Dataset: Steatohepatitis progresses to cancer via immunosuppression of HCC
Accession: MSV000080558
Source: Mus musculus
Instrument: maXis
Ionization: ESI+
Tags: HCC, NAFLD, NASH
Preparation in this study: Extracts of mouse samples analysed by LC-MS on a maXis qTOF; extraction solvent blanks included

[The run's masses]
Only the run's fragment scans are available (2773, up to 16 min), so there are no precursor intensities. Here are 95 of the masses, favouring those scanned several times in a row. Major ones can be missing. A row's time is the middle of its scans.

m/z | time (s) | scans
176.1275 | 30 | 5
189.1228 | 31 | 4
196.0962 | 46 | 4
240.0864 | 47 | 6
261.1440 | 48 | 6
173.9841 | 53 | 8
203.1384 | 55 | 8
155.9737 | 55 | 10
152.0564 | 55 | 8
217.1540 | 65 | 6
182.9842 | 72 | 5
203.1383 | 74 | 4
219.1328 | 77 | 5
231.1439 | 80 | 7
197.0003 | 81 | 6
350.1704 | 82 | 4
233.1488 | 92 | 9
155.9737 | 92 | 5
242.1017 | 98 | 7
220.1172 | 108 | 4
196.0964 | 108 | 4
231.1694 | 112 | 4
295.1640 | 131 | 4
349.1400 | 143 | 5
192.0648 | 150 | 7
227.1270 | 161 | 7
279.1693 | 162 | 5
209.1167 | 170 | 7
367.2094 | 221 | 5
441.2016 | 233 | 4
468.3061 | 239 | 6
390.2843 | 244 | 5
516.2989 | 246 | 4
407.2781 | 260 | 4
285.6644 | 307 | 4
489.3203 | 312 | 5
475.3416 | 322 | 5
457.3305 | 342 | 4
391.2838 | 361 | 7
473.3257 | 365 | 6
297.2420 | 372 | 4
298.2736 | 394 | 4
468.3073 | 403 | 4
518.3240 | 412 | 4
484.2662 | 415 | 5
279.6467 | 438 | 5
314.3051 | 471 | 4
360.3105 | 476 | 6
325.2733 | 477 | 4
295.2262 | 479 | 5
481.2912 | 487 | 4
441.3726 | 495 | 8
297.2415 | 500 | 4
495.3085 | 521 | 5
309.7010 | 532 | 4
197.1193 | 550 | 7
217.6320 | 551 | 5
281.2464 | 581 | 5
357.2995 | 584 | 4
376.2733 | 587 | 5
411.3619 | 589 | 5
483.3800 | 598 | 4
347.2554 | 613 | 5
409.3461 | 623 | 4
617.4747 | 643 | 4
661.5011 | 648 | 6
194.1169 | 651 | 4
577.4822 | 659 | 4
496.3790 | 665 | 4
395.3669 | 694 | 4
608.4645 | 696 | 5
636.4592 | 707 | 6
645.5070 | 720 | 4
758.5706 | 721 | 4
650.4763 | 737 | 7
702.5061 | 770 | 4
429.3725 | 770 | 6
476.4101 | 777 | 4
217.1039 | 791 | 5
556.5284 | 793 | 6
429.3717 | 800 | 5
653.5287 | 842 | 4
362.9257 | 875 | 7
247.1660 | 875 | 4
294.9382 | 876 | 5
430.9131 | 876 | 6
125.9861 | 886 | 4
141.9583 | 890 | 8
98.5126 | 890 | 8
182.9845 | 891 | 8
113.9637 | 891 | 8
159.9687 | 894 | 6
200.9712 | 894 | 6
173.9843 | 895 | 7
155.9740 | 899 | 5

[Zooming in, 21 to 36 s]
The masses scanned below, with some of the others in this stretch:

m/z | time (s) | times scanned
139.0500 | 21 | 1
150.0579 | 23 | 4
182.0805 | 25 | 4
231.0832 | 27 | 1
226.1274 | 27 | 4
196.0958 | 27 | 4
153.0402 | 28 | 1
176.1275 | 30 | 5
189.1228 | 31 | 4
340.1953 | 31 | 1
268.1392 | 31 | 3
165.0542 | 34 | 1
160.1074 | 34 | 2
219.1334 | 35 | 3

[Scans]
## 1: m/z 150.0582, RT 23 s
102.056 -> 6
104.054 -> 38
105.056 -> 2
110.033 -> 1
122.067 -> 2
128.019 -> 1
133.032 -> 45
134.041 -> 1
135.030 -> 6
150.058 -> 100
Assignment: Likely Methionine, CSCCC(N)C(=O)O (C5H11NO2S, [M+H]+). A better scan would help confirm this. Estimated probability 0.85.
Peaks:
- m/z 150.058 C5H12NO2S+ precursor
- m/z 133.032 C5H9O2S+
- m/z 102.056 C4H8NO2+
Candidates for C5H11NO2S [M+H]+, with the chance of each:
- 0.85 Methionine, CSCCC(N)C(=O)O
- 0.15 not listed

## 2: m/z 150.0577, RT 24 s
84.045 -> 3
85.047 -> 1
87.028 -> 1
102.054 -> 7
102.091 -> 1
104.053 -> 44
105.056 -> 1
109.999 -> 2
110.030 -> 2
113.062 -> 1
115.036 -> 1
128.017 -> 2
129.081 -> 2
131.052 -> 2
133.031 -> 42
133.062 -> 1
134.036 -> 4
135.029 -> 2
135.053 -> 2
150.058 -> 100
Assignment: Likely Methionine, CSCCC(N)C(=O)O (C5H11NO2S, [M+H]+). A better scan would help confirm this. Estimated probability 0.80.
Peaks:
- m/z 150.058 C5H12NO2S+ precursor
- m/z 133.031 C5H9O2S+
- m/z 104.053 C4H10NS+
- m/z 102.054 C4H8NO2+
- m/z 84.045 C4H6NO+
Candidates for C5H11NO2S [M+H]+, with the chance of each:
- 0.80 Methionine, CSCCC(N)C(=O)O
- 0.20 not listed

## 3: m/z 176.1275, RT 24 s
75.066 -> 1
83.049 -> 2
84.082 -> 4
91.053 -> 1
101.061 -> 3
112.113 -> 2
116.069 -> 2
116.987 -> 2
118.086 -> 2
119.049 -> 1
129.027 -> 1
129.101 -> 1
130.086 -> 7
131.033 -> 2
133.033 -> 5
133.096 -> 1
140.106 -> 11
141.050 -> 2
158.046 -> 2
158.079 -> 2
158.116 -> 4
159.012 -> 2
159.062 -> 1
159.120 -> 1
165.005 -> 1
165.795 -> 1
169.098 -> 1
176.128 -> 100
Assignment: Likely formula C8H17NO3 ([M+H]+, ion C8H18NO3+).

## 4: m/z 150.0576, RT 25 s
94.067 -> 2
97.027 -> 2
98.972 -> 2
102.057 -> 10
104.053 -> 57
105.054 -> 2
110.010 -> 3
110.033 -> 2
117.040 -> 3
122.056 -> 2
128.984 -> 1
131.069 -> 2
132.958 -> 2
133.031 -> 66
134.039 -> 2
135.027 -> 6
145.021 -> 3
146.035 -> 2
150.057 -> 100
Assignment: Likely Methionine, CSCCC(N)C(=O)O (C5H11NO2S, [M+H]+). Estimated probability 0.78. Likely class: Carboxylic acids and derivatives. A better scan would help confirm this.
Peaks:
- m/z 150.057 C5H12NO2S+ precursor
- m/z 133.031 C5H9O2S+
- m/z 104.053 C4H10NS+
Candidates for C5H11NO2S [M+H]+, with the chance of each:
- 0.78 Methionine, CSCCC(N)C(=O)O
- 0.22 not listed

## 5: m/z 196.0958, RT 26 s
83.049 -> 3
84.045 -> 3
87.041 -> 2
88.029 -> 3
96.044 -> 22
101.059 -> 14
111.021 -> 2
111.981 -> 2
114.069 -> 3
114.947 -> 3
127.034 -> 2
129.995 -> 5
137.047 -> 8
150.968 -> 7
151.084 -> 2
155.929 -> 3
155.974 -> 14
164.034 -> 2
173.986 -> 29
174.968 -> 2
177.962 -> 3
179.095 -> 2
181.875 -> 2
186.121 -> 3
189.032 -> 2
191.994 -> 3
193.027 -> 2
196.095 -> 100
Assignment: Ion formula probably C10H14NO3+.

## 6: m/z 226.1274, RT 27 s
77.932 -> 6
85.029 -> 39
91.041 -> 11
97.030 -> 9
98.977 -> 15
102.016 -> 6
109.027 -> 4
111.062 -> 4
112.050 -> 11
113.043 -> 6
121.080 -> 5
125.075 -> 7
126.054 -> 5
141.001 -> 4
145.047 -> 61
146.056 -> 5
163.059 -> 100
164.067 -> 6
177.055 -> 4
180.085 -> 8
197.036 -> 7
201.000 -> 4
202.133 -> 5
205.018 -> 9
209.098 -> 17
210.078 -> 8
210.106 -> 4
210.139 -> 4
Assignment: Likely formula C8H16O6 ([M+NH4]+, ion C8H20NO6+). A better scan would help confirm this. Estimated probability 0.70.
Peaks:
- m/z 180.085 C6H14NO5+
- m/z 163.059 C6H11O5+
- m/z 85.029 C4H5O2+
Candidates for C8H16O6 [M+NH4]+, with the chance of each:
- 0.31 Eleutheroside C, CCOC1OC(CO)C(O)C(O)C1O
- 0.03 Ethyl alpha-fructofuranoside, CCOC1(CO)OC(CO)C(O)C1O
- 0.66 not listed

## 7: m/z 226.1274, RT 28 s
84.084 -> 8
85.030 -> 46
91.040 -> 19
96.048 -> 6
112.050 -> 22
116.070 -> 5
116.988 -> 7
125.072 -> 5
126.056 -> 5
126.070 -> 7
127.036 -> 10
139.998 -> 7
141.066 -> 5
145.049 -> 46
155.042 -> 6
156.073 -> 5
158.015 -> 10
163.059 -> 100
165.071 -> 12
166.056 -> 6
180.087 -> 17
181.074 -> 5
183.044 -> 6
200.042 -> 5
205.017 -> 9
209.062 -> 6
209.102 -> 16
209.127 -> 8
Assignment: Fragments with one fitting formula: 112.050 C4H6N3O+, 91.040 C3H7O3+.

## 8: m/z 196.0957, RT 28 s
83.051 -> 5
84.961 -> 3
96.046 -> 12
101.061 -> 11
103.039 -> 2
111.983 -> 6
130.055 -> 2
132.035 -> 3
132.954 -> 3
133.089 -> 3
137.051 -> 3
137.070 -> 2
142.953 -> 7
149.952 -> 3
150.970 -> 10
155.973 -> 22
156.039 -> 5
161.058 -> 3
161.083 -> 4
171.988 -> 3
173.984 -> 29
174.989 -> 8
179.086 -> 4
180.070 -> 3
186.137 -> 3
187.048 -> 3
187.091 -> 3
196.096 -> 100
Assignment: Ion formula probably C10H14NO3+. A better scan would help confirm this.

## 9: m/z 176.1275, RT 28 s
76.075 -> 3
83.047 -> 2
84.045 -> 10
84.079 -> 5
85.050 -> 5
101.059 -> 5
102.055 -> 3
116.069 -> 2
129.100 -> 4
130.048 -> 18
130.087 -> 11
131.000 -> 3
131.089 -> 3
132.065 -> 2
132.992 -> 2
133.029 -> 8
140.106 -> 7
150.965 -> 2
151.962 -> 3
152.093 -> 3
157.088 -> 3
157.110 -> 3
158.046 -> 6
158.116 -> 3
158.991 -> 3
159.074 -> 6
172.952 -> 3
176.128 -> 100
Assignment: Likely formula C8H17NO3 ([M+H]+, ion C8H18NO3+).

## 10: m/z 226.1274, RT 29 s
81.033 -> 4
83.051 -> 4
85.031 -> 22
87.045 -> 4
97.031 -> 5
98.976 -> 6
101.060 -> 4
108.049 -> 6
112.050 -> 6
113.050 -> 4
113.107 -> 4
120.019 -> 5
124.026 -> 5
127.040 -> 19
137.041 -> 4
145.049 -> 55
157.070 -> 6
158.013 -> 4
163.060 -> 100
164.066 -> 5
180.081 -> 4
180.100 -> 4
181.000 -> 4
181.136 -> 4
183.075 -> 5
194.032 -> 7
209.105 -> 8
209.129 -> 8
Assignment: Ion formula probably C8H20NO6+. A better scan would help confirm this. Estimated probability 0.90.
Peaks:
- m/z 163.060 C6H11O5+
- m/z 145.049 C6H9O4+
- m/z 101.060 C5H9O2+

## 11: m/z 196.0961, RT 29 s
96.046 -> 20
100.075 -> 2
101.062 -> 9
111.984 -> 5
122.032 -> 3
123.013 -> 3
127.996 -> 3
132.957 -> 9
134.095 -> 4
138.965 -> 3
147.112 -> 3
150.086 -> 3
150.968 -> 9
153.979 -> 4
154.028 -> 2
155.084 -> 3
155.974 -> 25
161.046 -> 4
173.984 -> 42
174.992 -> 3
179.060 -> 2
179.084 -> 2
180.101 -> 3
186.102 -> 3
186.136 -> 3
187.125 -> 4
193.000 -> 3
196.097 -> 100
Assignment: Ion formula probably C10H14NO3+. A better scan would help confirm this.

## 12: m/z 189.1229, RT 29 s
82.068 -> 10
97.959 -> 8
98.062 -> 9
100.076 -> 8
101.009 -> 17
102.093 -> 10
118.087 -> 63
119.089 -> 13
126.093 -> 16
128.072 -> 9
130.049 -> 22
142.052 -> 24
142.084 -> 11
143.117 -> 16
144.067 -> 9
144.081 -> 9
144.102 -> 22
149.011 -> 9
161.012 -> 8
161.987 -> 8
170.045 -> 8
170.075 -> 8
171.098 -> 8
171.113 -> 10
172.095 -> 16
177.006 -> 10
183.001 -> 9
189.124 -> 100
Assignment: Likely formula C8H16N2O3 ([M+H]+, ion C8H17N2O3+).

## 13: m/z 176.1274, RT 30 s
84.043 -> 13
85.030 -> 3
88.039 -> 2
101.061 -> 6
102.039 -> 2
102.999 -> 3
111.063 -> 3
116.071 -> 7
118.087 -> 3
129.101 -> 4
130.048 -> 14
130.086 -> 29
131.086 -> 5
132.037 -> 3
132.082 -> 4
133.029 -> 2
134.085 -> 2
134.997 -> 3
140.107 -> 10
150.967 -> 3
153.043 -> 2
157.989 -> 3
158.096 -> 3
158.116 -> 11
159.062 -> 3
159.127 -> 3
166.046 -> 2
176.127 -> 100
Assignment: Likely formula C8H17NO3 ([M+H]+, ion C8H18NO3+). Estimated probability 0.92.
Peaks:
- m/z 176.127 C8H18NO3+ precursor
- m/z 158.116 C8H16NO2+
- m/z 140.107 C8H14NO+
- m/z 130.086 C6H12NO2+
- m/z 116.071 C5H10NO2+
- m/z 88.039 C3H6NO2+
- m/z 84.043 C4H6NO+

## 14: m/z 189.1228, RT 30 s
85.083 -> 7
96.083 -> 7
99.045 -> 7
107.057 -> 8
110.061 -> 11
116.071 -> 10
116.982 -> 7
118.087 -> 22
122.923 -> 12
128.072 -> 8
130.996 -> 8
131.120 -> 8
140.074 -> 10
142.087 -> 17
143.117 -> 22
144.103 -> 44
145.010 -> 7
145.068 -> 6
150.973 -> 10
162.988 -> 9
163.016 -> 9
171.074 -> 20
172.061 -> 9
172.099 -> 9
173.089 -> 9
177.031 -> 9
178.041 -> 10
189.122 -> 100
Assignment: Likely formula C8H16N2O3 ([M+H]+, ion C8H17N2O3+).

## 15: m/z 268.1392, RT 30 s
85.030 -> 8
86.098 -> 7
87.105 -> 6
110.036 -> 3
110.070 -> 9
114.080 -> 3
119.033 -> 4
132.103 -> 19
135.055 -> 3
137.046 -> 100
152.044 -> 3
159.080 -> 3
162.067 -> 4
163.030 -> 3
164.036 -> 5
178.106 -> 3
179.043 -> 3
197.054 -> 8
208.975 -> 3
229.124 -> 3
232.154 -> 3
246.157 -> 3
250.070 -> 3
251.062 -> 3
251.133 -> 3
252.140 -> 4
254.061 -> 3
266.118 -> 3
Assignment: Likely formula C11H17N5O3 ([M+H]+, ion C11H18N5O3+). A better scan would help confirm this. Estimated probability 0.80.
Peaks:
- m/z 137.046 C5H5N4O+
- m/z 110.070 C5H8N3+

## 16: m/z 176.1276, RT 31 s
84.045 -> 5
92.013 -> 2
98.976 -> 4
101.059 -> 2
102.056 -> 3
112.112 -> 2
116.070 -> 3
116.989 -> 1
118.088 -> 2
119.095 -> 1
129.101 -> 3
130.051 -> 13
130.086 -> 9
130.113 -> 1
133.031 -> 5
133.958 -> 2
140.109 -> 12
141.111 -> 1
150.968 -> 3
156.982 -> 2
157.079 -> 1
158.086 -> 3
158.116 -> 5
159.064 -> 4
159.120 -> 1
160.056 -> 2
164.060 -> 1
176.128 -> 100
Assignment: Likely formula C8H17NO3 ([M+H]+, ion C8H18NO3+).

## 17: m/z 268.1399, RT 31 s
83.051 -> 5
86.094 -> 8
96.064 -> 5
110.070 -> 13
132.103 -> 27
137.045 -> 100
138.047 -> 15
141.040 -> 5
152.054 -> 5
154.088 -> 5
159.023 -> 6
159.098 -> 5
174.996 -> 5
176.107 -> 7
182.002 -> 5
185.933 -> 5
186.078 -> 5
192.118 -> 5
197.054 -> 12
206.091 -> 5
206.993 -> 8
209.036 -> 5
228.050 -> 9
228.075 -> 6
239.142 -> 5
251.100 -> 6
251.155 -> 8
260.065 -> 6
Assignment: Likely formula C11H17N5O3 ([M+H]+, ion C11H18N5O3+). Estimated probability 0.83. Likely class: Carboxylic acids and derivatives. A better scan would help confirm this.
Peaks:
- m/z 206.091 C10H12N3O2+
- m/z 197.054 C6H7N5O3+•
- m/z 186.078 C9H8N5+
- m/z 141.040 C4H5N4O2+
- m/z 137.045 C5H5N4O+
- m/z 132.103 C6H14NO2+

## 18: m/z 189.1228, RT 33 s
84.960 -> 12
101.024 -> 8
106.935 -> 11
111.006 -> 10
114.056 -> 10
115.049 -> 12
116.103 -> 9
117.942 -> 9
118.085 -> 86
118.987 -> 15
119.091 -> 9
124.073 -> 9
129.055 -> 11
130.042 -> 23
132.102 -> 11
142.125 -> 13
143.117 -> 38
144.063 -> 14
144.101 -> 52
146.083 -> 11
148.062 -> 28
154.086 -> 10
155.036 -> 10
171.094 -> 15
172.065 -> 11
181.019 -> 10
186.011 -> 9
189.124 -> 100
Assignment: Likely formula C8H16N2O3 ([M+H]+, ion C8H17N2O3+).

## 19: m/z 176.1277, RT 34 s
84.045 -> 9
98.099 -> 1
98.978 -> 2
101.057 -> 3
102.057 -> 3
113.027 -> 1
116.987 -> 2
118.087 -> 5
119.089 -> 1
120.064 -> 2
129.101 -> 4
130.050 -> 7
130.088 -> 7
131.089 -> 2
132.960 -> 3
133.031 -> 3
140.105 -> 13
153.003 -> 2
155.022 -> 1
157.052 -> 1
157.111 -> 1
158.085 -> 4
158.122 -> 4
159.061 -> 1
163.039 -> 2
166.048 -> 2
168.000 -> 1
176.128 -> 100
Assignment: Likely formula C8H17NO3 ([M+H]+, ion C8H18NO3+).

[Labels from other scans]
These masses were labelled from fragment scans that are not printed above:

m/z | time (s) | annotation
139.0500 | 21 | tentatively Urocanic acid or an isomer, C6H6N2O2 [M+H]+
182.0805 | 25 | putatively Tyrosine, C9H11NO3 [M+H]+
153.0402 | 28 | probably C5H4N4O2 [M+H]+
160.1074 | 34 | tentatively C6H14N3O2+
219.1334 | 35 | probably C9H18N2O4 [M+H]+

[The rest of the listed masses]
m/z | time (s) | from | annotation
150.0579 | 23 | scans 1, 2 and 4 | likely Methionine, C5H11NO2S [M+H]+
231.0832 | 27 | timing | probably [M+Na]+ of the molecule that gives 226.1274 (C8H16O6)
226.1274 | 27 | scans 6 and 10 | probably C8H16O6 [M+NH4]+
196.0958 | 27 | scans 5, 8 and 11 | tentatively C10H14NO3+
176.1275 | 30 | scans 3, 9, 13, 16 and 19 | probably C8H17NO3 [M+H]+
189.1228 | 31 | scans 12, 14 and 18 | probably C8H16N2O3 [M+H]+
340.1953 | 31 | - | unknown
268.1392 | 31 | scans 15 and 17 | probably C11H17N5O3 [M+H]+
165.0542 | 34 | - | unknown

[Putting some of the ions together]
- At 27 s, 2 masses probably come from one molecule, C8H16O6: 226.1274 [M+NH4]+ and 231.0832 [M+Na]+.